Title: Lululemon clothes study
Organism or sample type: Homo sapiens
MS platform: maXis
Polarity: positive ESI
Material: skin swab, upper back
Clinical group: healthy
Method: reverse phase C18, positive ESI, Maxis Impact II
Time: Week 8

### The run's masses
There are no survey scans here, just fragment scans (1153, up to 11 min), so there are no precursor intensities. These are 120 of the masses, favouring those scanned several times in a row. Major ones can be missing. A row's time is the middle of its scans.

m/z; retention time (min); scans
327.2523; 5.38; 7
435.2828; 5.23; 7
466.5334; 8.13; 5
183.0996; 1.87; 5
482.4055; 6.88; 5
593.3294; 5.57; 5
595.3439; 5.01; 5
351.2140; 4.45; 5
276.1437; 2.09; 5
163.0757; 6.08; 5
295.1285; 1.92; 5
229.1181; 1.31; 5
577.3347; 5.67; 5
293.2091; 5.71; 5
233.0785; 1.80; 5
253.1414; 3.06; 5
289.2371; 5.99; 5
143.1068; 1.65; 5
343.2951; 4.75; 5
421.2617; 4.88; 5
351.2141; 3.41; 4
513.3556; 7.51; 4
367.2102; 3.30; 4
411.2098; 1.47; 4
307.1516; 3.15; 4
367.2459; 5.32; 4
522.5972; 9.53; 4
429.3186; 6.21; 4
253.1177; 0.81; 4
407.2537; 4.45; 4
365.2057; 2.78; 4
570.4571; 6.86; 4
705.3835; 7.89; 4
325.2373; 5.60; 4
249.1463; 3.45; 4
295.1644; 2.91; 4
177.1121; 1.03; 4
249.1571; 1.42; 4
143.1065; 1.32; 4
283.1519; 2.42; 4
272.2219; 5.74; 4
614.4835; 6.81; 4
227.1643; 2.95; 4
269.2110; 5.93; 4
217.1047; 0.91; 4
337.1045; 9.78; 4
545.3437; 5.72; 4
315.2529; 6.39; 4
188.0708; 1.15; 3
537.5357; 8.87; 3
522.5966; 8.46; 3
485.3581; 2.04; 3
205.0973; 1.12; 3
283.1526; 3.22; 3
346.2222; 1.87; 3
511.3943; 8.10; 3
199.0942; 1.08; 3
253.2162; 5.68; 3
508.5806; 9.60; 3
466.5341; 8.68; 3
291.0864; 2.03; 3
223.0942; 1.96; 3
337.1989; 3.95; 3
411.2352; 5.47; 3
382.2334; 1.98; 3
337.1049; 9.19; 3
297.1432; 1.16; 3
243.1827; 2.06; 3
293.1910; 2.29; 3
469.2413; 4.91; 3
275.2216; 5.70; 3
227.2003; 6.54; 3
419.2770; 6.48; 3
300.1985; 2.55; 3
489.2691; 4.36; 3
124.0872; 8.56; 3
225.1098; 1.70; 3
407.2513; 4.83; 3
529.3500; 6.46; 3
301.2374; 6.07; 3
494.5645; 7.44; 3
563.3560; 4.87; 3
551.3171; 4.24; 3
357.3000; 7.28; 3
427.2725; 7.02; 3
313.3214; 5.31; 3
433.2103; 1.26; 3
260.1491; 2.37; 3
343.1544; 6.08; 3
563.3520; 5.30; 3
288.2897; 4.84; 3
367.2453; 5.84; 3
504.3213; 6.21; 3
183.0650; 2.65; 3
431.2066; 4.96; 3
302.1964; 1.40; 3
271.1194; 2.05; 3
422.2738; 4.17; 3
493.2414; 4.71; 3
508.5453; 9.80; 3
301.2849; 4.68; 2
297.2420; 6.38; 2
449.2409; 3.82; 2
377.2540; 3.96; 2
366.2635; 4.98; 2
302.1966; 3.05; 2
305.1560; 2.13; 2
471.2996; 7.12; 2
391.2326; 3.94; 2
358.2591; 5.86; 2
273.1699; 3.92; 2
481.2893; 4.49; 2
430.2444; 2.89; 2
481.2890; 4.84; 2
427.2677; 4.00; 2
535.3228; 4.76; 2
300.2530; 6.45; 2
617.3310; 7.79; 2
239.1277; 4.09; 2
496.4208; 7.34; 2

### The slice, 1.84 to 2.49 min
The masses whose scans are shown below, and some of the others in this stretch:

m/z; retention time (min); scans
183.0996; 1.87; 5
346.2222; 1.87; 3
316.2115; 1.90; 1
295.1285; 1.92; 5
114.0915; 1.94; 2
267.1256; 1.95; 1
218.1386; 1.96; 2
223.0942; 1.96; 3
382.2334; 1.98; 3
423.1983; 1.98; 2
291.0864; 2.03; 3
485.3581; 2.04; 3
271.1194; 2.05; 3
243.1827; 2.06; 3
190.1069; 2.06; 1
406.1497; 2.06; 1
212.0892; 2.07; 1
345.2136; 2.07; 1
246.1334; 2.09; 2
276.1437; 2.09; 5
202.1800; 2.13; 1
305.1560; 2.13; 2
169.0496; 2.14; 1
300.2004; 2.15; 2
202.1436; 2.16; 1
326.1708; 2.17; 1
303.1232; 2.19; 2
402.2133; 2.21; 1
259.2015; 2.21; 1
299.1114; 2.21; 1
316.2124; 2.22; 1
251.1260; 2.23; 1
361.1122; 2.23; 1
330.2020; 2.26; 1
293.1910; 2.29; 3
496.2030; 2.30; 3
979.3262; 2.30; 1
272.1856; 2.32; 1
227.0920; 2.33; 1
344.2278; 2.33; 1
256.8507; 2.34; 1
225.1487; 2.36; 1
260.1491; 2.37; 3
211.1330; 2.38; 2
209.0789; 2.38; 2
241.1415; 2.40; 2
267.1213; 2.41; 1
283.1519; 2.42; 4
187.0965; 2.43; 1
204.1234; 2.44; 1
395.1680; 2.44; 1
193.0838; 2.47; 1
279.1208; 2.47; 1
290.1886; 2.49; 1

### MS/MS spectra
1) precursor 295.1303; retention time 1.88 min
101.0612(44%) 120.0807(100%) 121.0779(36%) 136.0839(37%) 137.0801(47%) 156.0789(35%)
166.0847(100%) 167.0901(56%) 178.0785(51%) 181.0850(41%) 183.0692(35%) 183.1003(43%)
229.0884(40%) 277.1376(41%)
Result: Formula candidates: C11H23N2O5S+, score 0.43; C14H19N2O5+, score 0.28. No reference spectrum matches.

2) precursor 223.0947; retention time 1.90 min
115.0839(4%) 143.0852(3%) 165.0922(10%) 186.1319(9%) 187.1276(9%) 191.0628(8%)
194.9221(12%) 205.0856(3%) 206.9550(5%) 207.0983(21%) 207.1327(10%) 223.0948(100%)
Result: Tentative composition C10H16NaO4+. A better scan would help confirm this.

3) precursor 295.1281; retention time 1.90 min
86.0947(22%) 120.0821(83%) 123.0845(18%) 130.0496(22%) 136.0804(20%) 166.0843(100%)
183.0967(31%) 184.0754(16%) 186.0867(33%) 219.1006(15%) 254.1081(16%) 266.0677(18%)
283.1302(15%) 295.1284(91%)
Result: C14H19N2O5+; most likely C14H18N2O5 as [M+H]+. No structure assigned. Class: Carboxylic acids and derivatives.
Assigned peaks:
- 295.1284 = precursor
- 219.1006 = C13H15O3+
- 184.0754 = C12H10NO+
- 130.0496 = C5H8NO3+
- 120.0821 = C8H10N+
- 86.0947 = C5H12N+
Structure candidates for C14H18N2O5 [M+H]+, most likely first:
- Glutamylphenylalanine, NC(CCC(=O)NC(Cc1ccccc1)C(=O)O)C(=O)O, p=32%
- something else, p=68%

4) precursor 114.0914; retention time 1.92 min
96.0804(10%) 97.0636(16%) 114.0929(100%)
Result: C6H12NO+; most likely C6H11NO as [M+H]+. No structure assigned. A better scan would help confirm this.
Assigned peaks:
- 114.0929 = precursor
- 97.0636 = C6H9O+
- 96.0804 = C6H10N+
Structure candidates for C6H11NO [M+H]+, most likely first:
- 1-imino-4-methylpentan-3-one, CC(C)C(=O)CC=N, p=23%
- CCC(O)=CC(C)=N, p=5%
- something else, p=72%

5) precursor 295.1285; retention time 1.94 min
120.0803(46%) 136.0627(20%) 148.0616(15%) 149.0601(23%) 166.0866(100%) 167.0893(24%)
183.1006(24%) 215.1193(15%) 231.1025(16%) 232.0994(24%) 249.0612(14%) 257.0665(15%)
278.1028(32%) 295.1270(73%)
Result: Best structure, with high confidence: Glutamylphenylalanine, NC(CCC(=O)NC(Cc1ccccc1)C(=O)O)C(=O)O (C14H18N2O5, [M+H]+). Class: Carboxylic acids and derivatives.
Assigned peaks:
- 295.1270 = precursor
- 278.1028 = C14H16NO5+
- 232.0994 = C13H14NO3+
- 215.1193 = C13H15N2O+
- 183.1006 = C10H15O3+
- 166.0866 = C9H12NO2+ (*NC(Cc1ccccc1)C(=O)O)
- 149.0601 = C9H9O2+ (*C(Cc1ccccc1)C(=O)O)
- 148.0616 = C5H10NO4+
- 120.0803 = C8H10N+ phenylalanine immonium
Structure candidates for C14H18N2O5 [M+H]+, most likely first:
- Glutamylphenylalanine, NC(CCC(=O)NC(Cc1ccccc1)C(=O)O)C(=O)O, p=94%
- something else, p=6%

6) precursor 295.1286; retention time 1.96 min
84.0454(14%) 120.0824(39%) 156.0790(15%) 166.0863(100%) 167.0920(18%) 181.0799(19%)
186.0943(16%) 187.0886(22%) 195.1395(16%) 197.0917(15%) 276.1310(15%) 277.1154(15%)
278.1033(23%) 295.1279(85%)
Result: Tentatively Glutamylphenylalanine, NC(CCC(=O)NC(Cc1ccccc1)C(=O)O)C(=O)O (C14H18N2O5, [M+H]+).
Assigned peaks:
- 295.1279 = precursor
- 278.1033 = C14H16NO5+
- 277.1154 = C14H17N2O4+
- 197.0917 = C9H13N2O3+
- 195.1395 = C12H19O2+
- 187.0886 = C11H11N2O+
- 181.0799 = C5H13N2O5+
- 166.0863 = C9H12NO2+
- 120.0824 = C8H10N+
- 84.0454 = C4H6NO+
Structure candidates for C14H18N2O5 [M+H]+, most likely first:
- Glutamylphenylalanine, NC(CCC(=O)NC(Cc1ccccc1)C(=O)O)C(=O)O, p=56%
- CC(=O)NC(CO)C(=O)NC(Cc1ccccc1)C(=O)O, p=6%
- 4-amino-4-[(1-carboxy-2-phenylethyl)carbamoyl]butanoic acid, NC(CCC(=O)O)C(=O)NC(Cc1ccccc1)C(=O)O, p=6%
- something else, p=32%

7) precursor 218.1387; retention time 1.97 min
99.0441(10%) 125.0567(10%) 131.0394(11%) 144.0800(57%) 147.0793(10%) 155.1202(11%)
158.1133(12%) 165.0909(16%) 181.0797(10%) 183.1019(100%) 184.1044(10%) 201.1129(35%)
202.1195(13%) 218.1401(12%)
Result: C10H20NO4+; most likely C10H16O4 as [M+NH4]+. No structure assigned.
Assigned peaks:
- 218.1401 = precursor
- 201.1129 = C10H17O4+
- 183.1019 = C10H15O3+
- 165.0909 = C10H13O2+
- 147.0793 = C10H11O+
- 99.0441 = C5H7O2+
Structure candidates for C10H16O4 [M+NH4]+, most likely first:
- 6,9-dioxo-decanoic acid, CC(=O)CCC(=O)CCCCC(=O)O, p=22%
- something else, p=78%

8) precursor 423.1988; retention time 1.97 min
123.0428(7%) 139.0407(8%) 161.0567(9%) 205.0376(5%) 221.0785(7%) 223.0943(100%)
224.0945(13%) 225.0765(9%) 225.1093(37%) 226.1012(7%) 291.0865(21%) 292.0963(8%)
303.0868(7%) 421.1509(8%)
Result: Elutes with scan 7, and the two masses fit one molecule, C10H16O4, as [M+NH4]+ there and [2M+Na]+ here. That would make the ion C20H32NaO8+.
Assigned peaks:
- 291.0865 = C13H16NaO6+
- 225.1093 = C10H18NaO4+
- 225.0765 = C11H13O5+
- 161.0567 = C8H10NaO2+
- 139.0407 = C7H7O3+

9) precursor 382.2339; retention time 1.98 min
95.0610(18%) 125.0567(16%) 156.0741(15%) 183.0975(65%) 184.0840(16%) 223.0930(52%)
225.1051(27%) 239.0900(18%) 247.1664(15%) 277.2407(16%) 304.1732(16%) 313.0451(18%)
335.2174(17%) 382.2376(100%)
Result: Small ions: 95.0610 C5H7N2+. No confident formula. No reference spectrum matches.

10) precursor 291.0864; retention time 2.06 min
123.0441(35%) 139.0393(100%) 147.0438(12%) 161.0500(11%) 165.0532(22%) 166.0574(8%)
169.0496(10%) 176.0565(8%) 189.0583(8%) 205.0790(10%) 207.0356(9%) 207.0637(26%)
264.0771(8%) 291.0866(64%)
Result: Tentatively epicatechin, Oc1cc(O)c2c(c1)OC(c1ccc(O)c(O)c1)C(O)C2 or a related isomer (C15H14O6, [M+H]+). Class: Flavonoids.
Assigned peaks:
- 291.0866 = precursor
- 207.0637 = C11H11O4+
- 169.0496 = C8H9O4+
- 165.0532 = C9H9O3+
- 147.0438 = C9H7O2+
- 139.0393 = C7H7O3+
- 123.0441 = C7H7O2+
Structure candidates for C15H14O6 [M+H]+, most likely first:
- epicatechin, Oc1cc(O)c2c(c1)OC(c1ccc(O)c(O)c1)C(O)C2, p=24%
- 2-(2,3-dihydroxyphenyl)-3,4-dihydro-2H-chromene-3,5,7-triol, Oc1cc(O)c2c(c1)OC(c1cccc(O)c1O)C(O)C2, p=12%
- 3`,4,4`,5,7-Pentahydroxyflavan, Oc1cc(O)c2c(c1)OC(c1ccc(O)c(O)c1)CC2O, p=9%
- O=C1C=CC(C2Oc3cc(O)cc(O)c3CC2O)CC1=O, p=4%
- 2-(3,4-dihydroxyphenyl)-3,4-dihydro-2H-chromene-3,6,7-triol, Oc1ccc(C2Oc3cc(O)c(O)cc3CC2O)cc1O, p=4%
- something else, p=47%

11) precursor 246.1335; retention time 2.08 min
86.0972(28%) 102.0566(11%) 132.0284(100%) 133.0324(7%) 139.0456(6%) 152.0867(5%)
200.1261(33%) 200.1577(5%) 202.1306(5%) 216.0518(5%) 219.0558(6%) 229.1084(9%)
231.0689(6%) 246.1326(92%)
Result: C11H20NO5+; most likely C11H19NO5 as [M+H]+. No structure assigned.
Assigned peaks:
- 246.1326 = precursor
- 229.1084 = C11H17O5+
- 200.1261 = C10H18NO3+
- 132.0284 = C4H6NO4+
- 102.0566 = C4H8NO2+
- 86.0972 = C5H12N+

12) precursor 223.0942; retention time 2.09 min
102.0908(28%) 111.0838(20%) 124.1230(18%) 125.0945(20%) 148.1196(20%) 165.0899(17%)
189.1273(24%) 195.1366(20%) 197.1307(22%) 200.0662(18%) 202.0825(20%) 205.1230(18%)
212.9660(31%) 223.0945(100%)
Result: Appears at about the same time as scan 7, and the two masses fit one molecule, C10H16O4, as [M+NH4]+ there and [M+Na]+ here. So this ion is probably C10H16NaO4+.

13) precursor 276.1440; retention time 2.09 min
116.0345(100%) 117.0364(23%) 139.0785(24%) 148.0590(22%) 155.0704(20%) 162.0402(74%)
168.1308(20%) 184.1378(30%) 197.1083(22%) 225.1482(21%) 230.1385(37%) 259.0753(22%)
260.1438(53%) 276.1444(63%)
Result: Neutral losses: CH2O2 to 230.1385. No confident formula. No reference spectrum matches.

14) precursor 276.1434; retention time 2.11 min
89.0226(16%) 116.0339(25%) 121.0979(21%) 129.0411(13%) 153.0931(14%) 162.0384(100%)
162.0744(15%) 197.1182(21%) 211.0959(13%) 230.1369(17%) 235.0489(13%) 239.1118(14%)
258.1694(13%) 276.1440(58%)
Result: Tentative composition C12H22NO6+. A better scan would help confirm this.
Assigned peaks:
- 276.1440 = precursor
- 230.1369 = C11H20NO4+
- 211.0959 = C11H15O4+
- 197.1182 = C11H17O3+
- 162.0744 = C6H12NO4+
- 162.0384 = C5H8NO5+
- 116.0339 = C4H6NO3+
- 89.0226 = C3H5O3+
Structure candidates for C12H21NO6 [M+H]+, most likely first:
- 2-(3-hydroxyheptanoylamino)pentanedioic acid, CCCCC(O)CC(=O)NC(CCC(=O)O)C(=O)O (in silico), p=14%
- something else, p=86%

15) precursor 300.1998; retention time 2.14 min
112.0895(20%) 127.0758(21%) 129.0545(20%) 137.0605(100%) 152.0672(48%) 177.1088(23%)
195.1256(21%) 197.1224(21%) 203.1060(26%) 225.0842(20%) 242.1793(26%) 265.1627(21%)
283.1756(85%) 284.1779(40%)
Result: Tentative composition C12H30NO7+. A better scan would help confirm this.

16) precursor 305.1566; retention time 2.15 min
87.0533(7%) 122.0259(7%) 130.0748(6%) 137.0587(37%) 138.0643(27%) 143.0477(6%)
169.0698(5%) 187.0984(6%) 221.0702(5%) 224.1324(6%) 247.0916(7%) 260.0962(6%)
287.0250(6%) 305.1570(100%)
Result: Tentative composition C12H26NaO7+. This ion alone may not settle the call.

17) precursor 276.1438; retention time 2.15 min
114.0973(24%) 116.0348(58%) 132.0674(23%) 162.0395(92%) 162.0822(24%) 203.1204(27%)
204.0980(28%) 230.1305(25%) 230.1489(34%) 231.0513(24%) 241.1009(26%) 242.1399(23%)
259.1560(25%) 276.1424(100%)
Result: Ion formula C12H22NO6+; adduct and structure open. A better scan would help confirm this. Some main peaks are unassigned, so the spectrum may be mixed.

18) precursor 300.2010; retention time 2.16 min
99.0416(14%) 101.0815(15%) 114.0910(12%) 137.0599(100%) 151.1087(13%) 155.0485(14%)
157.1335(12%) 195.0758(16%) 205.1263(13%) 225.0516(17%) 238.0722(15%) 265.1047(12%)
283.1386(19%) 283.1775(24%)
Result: Ion formula C12H30NO7+; adduct and structure open. A better scan would help confirm this.

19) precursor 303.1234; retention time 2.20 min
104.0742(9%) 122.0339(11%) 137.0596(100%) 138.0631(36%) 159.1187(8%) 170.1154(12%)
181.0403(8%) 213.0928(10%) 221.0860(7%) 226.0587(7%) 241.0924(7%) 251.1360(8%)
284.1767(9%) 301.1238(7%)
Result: Tentative composition C17H19O5+.
Assigned peaks:
- 213.0928 = C14H13O2+
- 159.1187 = C12H15+
- 137.0596 = C8H9O2+

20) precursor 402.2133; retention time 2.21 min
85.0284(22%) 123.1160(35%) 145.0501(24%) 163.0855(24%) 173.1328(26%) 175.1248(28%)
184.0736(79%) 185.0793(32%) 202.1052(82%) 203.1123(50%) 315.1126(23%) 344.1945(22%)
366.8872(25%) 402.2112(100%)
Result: No confident formula. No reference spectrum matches.

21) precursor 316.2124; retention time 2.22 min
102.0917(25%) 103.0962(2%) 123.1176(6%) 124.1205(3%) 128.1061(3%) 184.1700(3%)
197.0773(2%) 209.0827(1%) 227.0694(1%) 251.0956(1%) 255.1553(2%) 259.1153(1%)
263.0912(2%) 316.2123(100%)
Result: C16H30NO5+; most likely C16H29NO5 as [M+H]+. No structure assigned. A better scan would help confirm this.
Assigned peaks:
- 316.2123 = precursor
- 184.1700 = C11H22NO+
- 128.1061 = C7H14NO+
- 123.1176 = C9H15+
- 102.0917 = C5H12NO+
Structure candidates for C16H29NO5 [M+H]+, most likely first:
- COC(=O)CCC(=O)OCCN1C(C)(C)CC(O)CC1(C)C, p=9%
- CC1(C)CC(OC(=O)CCCC(=O)O)CC(C)(C)N1CCO (in silico), p=3%
- something else, p=88%

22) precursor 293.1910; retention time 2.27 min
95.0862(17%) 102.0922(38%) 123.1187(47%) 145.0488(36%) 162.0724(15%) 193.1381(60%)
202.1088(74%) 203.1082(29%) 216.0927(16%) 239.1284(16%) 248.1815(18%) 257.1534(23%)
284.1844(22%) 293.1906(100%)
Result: Small ions: 123.1187 C9H15+, 95.0862 C7H11+. No confident formula. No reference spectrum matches.

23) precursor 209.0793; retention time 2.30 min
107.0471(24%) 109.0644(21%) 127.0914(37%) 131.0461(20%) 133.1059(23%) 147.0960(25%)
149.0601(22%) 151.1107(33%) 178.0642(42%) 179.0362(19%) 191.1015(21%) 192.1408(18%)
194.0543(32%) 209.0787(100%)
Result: Tentative composition C11H13O4+. A better scan would help confirm this. Some main peaks are unassigned, so the spectrum may be mixed.

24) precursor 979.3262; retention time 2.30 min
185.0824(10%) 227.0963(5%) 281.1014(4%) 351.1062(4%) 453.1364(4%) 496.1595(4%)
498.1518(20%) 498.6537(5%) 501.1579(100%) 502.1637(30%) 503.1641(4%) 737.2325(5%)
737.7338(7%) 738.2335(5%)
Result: Ion formula C40H60NaO26+; adduct and structure open.
Assigned peaks:
- 185.0824 = C9H13O4+

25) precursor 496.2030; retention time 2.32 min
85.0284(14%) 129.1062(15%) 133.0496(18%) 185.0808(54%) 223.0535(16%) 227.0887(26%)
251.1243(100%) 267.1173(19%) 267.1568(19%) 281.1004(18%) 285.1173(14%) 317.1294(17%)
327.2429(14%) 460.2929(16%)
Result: Tentative composition C20H34NO13+. A better scan would help confirm this.
Assigned peaks:
- 285.1173 = C10H21O9+
- 267.1568 = C15H23O4+
- 185.0808 = C9H13O4+
- 133.0496 = C5H9O4+
- 85.0284 = C4H5O2+

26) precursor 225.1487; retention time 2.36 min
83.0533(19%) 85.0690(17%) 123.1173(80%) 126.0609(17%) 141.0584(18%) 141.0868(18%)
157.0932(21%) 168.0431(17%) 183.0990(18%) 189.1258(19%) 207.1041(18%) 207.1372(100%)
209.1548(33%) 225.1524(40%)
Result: Ion formula C13H21O3+; adduct and structure open. Some main peaks are unassigned, so the spectrum may be mixed.

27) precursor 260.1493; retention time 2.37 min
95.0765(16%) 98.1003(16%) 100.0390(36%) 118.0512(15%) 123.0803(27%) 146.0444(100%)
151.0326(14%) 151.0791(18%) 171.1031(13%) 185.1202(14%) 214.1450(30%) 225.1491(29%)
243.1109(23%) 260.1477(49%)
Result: Tentative composition C12H22NO5+.

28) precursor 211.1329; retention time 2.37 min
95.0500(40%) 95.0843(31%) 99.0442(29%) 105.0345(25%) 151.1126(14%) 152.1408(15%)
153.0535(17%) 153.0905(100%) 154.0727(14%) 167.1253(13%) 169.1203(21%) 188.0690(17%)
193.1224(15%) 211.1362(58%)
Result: Neutral losses: H2O to 193.1224, C2H4O2 to 151.1126. Formula candidates: C12H19O3+, score 0.82. Assuming C12H19O3+: peaks explained: 193.1224 C12H17O2+, 153.0905 C9H13O2+, 153.0535 C8H9O3+, 151.1126 C10H15O+, 105.0345 C7H5O+, 99.0442 C5H7O2+, 95.0843 C7H11+, 95.0500 C6H7O+. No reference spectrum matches.

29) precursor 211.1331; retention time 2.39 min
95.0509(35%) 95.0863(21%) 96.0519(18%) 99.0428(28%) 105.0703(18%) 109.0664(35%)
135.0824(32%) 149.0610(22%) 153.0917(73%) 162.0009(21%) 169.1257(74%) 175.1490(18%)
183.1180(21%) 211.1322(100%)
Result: Tentative composition C12H19O3+.

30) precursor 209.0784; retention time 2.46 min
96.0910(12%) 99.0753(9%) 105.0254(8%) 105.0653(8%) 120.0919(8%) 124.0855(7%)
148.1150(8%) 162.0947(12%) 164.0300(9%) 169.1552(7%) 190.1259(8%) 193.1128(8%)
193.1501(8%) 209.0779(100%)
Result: Tentative composition C9H14NaO4+. A better scan would help confirm this.

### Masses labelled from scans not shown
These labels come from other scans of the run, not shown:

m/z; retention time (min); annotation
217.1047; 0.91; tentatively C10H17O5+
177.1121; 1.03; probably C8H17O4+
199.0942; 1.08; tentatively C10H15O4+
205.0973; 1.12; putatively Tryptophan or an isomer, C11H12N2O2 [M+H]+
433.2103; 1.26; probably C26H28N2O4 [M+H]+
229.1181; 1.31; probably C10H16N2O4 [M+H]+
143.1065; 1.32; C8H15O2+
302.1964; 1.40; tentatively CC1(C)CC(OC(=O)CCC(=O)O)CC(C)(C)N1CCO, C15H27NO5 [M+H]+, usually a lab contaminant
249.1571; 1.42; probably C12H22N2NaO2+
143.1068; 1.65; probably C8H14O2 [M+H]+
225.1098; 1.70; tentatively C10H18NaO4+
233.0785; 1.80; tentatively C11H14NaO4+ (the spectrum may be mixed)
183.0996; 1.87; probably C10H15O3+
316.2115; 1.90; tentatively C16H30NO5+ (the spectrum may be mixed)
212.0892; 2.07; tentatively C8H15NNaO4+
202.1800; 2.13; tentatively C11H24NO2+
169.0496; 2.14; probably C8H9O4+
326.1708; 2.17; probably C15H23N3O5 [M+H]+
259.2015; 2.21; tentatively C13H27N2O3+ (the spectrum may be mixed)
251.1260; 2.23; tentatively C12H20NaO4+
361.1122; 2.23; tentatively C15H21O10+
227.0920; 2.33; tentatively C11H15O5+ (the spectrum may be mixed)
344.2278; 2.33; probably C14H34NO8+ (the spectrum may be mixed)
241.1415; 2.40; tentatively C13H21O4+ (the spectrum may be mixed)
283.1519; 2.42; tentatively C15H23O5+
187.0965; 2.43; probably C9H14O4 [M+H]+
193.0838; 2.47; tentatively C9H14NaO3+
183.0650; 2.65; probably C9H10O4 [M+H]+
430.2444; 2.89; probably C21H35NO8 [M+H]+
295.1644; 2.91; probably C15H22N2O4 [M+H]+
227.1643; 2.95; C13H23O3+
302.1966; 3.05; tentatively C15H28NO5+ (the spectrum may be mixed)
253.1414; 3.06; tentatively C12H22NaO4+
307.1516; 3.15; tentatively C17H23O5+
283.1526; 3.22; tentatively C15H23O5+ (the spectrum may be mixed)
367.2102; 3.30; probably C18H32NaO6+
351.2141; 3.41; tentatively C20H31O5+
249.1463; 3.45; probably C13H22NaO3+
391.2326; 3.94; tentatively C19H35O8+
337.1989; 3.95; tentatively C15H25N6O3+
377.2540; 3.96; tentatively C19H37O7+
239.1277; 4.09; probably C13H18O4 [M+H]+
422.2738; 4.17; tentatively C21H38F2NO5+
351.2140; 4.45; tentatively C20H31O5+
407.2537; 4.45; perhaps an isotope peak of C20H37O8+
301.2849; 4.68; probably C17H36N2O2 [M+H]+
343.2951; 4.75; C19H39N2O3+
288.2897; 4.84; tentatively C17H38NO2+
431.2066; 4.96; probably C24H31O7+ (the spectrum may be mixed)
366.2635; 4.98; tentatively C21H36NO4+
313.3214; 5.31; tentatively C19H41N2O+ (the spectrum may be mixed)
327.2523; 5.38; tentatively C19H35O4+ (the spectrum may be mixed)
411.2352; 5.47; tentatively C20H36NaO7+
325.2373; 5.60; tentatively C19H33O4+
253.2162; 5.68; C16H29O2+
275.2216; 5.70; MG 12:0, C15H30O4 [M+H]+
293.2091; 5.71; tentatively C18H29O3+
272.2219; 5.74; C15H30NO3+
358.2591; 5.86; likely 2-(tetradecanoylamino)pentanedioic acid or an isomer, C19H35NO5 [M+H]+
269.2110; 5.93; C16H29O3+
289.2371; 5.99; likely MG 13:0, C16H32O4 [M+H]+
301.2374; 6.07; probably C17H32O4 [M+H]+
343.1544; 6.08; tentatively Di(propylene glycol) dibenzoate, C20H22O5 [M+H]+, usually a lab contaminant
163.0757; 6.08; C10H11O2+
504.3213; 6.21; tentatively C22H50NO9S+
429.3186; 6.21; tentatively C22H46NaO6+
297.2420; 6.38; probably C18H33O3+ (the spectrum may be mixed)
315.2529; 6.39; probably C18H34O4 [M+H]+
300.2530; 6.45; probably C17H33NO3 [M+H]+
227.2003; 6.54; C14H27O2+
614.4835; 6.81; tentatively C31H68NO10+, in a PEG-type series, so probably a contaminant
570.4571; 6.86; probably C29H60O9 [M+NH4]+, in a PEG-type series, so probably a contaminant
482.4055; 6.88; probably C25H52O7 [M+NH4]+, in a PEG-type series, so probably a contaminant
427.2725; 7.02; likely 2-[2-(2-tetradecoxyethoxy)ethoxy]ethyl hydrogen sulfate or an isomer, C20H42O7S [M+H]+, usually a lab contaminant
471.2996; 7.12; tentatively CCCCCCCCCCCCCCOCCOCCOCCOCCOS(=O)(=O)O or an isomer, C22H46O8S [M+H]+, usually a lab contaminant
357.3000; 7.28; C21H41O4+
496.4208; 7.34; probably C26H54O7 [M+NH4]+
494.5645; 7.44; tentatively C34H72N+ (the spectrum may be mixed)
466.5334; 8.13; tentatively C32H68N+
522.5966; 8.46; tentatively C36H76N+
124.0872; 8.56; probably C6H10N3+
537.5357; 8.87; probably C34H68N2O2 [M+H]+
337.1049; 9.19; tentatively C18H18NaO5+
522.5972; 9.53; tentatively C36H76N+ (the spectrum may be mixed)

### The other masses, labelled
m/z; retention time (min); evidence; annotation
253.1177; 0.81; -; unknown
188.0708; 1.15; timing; probably [M+H-NH3]+ of the molecule that gives 205.0973 (putatively Tryptophan or an isomer)
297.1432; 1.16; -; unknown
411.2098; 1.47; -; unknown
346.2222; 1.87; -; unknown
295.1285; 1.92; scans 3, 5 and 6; Glutamylphenylalanine, C14H18N2O5 [M+H]+
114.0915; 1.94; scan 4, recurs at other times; probably C6H11NO [M+H]+ (perhaps background, or a peak's tail)
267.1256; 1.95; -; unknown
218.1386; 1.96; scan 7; probably C10H16O4 [M+NH4]+
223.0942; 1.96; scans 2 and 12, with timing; probably [M+Na]+ of the molecule that gives 218.1386 (C10H16O4)
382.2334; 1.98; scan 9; unknown
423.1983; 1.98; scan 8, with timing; probably [2M+Na]+ of the molecule that gives 218.1386 (C10H16O4)
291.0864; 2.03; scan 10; tentatively epicatechin or an isomer, C15H14O6 [M+H]+
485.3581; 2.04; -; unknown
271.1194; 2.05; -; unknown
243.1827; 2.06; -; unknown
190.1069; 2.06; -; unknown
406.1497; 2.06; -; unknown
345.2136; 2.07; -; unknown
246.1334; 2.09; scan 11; probably C11H19NO5 [M+H]+
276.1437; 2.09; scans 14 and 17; tentatively C12H22NO6+
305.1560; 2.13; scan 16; tentatively C12H26NaO7+
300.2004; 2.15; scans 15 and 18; tentatively C12H30NO7+
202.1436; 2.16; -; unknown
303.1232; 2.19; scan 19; tentatively C17H19O5+
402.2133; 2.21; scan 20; unknown
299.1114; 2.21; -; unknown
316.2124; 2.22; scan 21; probably C16H29NO5 [M+H]+
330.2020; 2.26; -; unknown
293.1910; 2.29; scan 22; unknown
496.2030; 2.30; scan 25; tentatively C20H34NO13+
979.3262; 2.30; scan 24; C40H60NaO26+
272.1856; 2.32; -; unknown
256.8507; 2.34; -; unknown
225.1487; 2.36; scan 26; probably C13H21O3+ (the spectrum may be mixed)
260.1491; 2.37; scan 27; tentatively C12H22NO5+
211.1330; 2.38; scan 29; tentatively C12H19O3+
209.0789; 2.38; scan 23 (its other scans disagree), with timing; tentatively C11H13O4+ (the spectrum may be mixed), though it may just be [M+Na]+ of the molecule that gives 187.0965 (C9H14O4)
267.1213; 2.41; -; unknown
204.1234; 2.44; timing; probably [M+NH4]+ of the molecule that gives 187.0965 (C9H14O4)
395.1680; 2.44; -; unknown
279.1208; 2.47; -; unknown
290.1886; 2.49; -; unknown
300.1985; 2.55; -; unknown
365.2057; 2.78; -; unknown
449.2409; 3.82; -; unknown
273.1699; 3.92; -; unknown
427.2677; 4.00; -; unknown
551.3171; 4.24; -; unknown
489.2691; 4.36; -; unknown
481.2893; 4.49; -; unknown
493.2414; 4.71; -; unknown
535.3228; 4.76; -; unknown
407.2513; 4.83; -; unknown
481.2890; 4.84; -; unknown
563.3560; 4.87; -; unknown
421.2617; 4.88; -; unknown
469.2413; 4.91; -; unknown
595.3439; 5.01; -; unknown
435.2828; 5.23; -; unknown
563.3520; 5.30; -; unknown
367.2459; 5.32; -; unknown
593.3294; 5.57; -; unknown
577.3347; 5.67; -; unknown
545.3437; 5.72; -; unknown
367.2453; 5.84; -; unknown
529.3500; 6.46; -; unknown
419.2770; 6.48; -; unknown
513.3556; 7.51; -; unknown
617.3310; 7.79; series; likely an ethoxylated polymer, one of a series with steps of C2H4O
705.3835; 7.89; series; likely an ethoxylated polymer, one of a series with steps of C2H4O
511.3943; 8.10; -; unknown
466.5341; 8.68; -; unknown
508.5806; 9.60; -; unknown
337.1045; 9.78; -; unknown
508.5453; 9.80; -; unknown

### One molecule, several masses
- At 1.12 min, 2 masses probably come from one molecule, putatively Tryptophan or an isomer (C11H12N2O2): 205.0973 [M+H]+ and 188.0708 [M+H-NH3]+.
- At 1.96 min, 3 masses probably come from one molecule, C10H16O4: 218.1386 [M+NH4]+, 223.0942 [M+Na]+ and 423.1983 [2M+Na]+.
- At 2.43 min, 2 masses probably come from one molecule, C9H14O4: 187.0965 [M+H]+ and 204.1234 [M+NH4]+.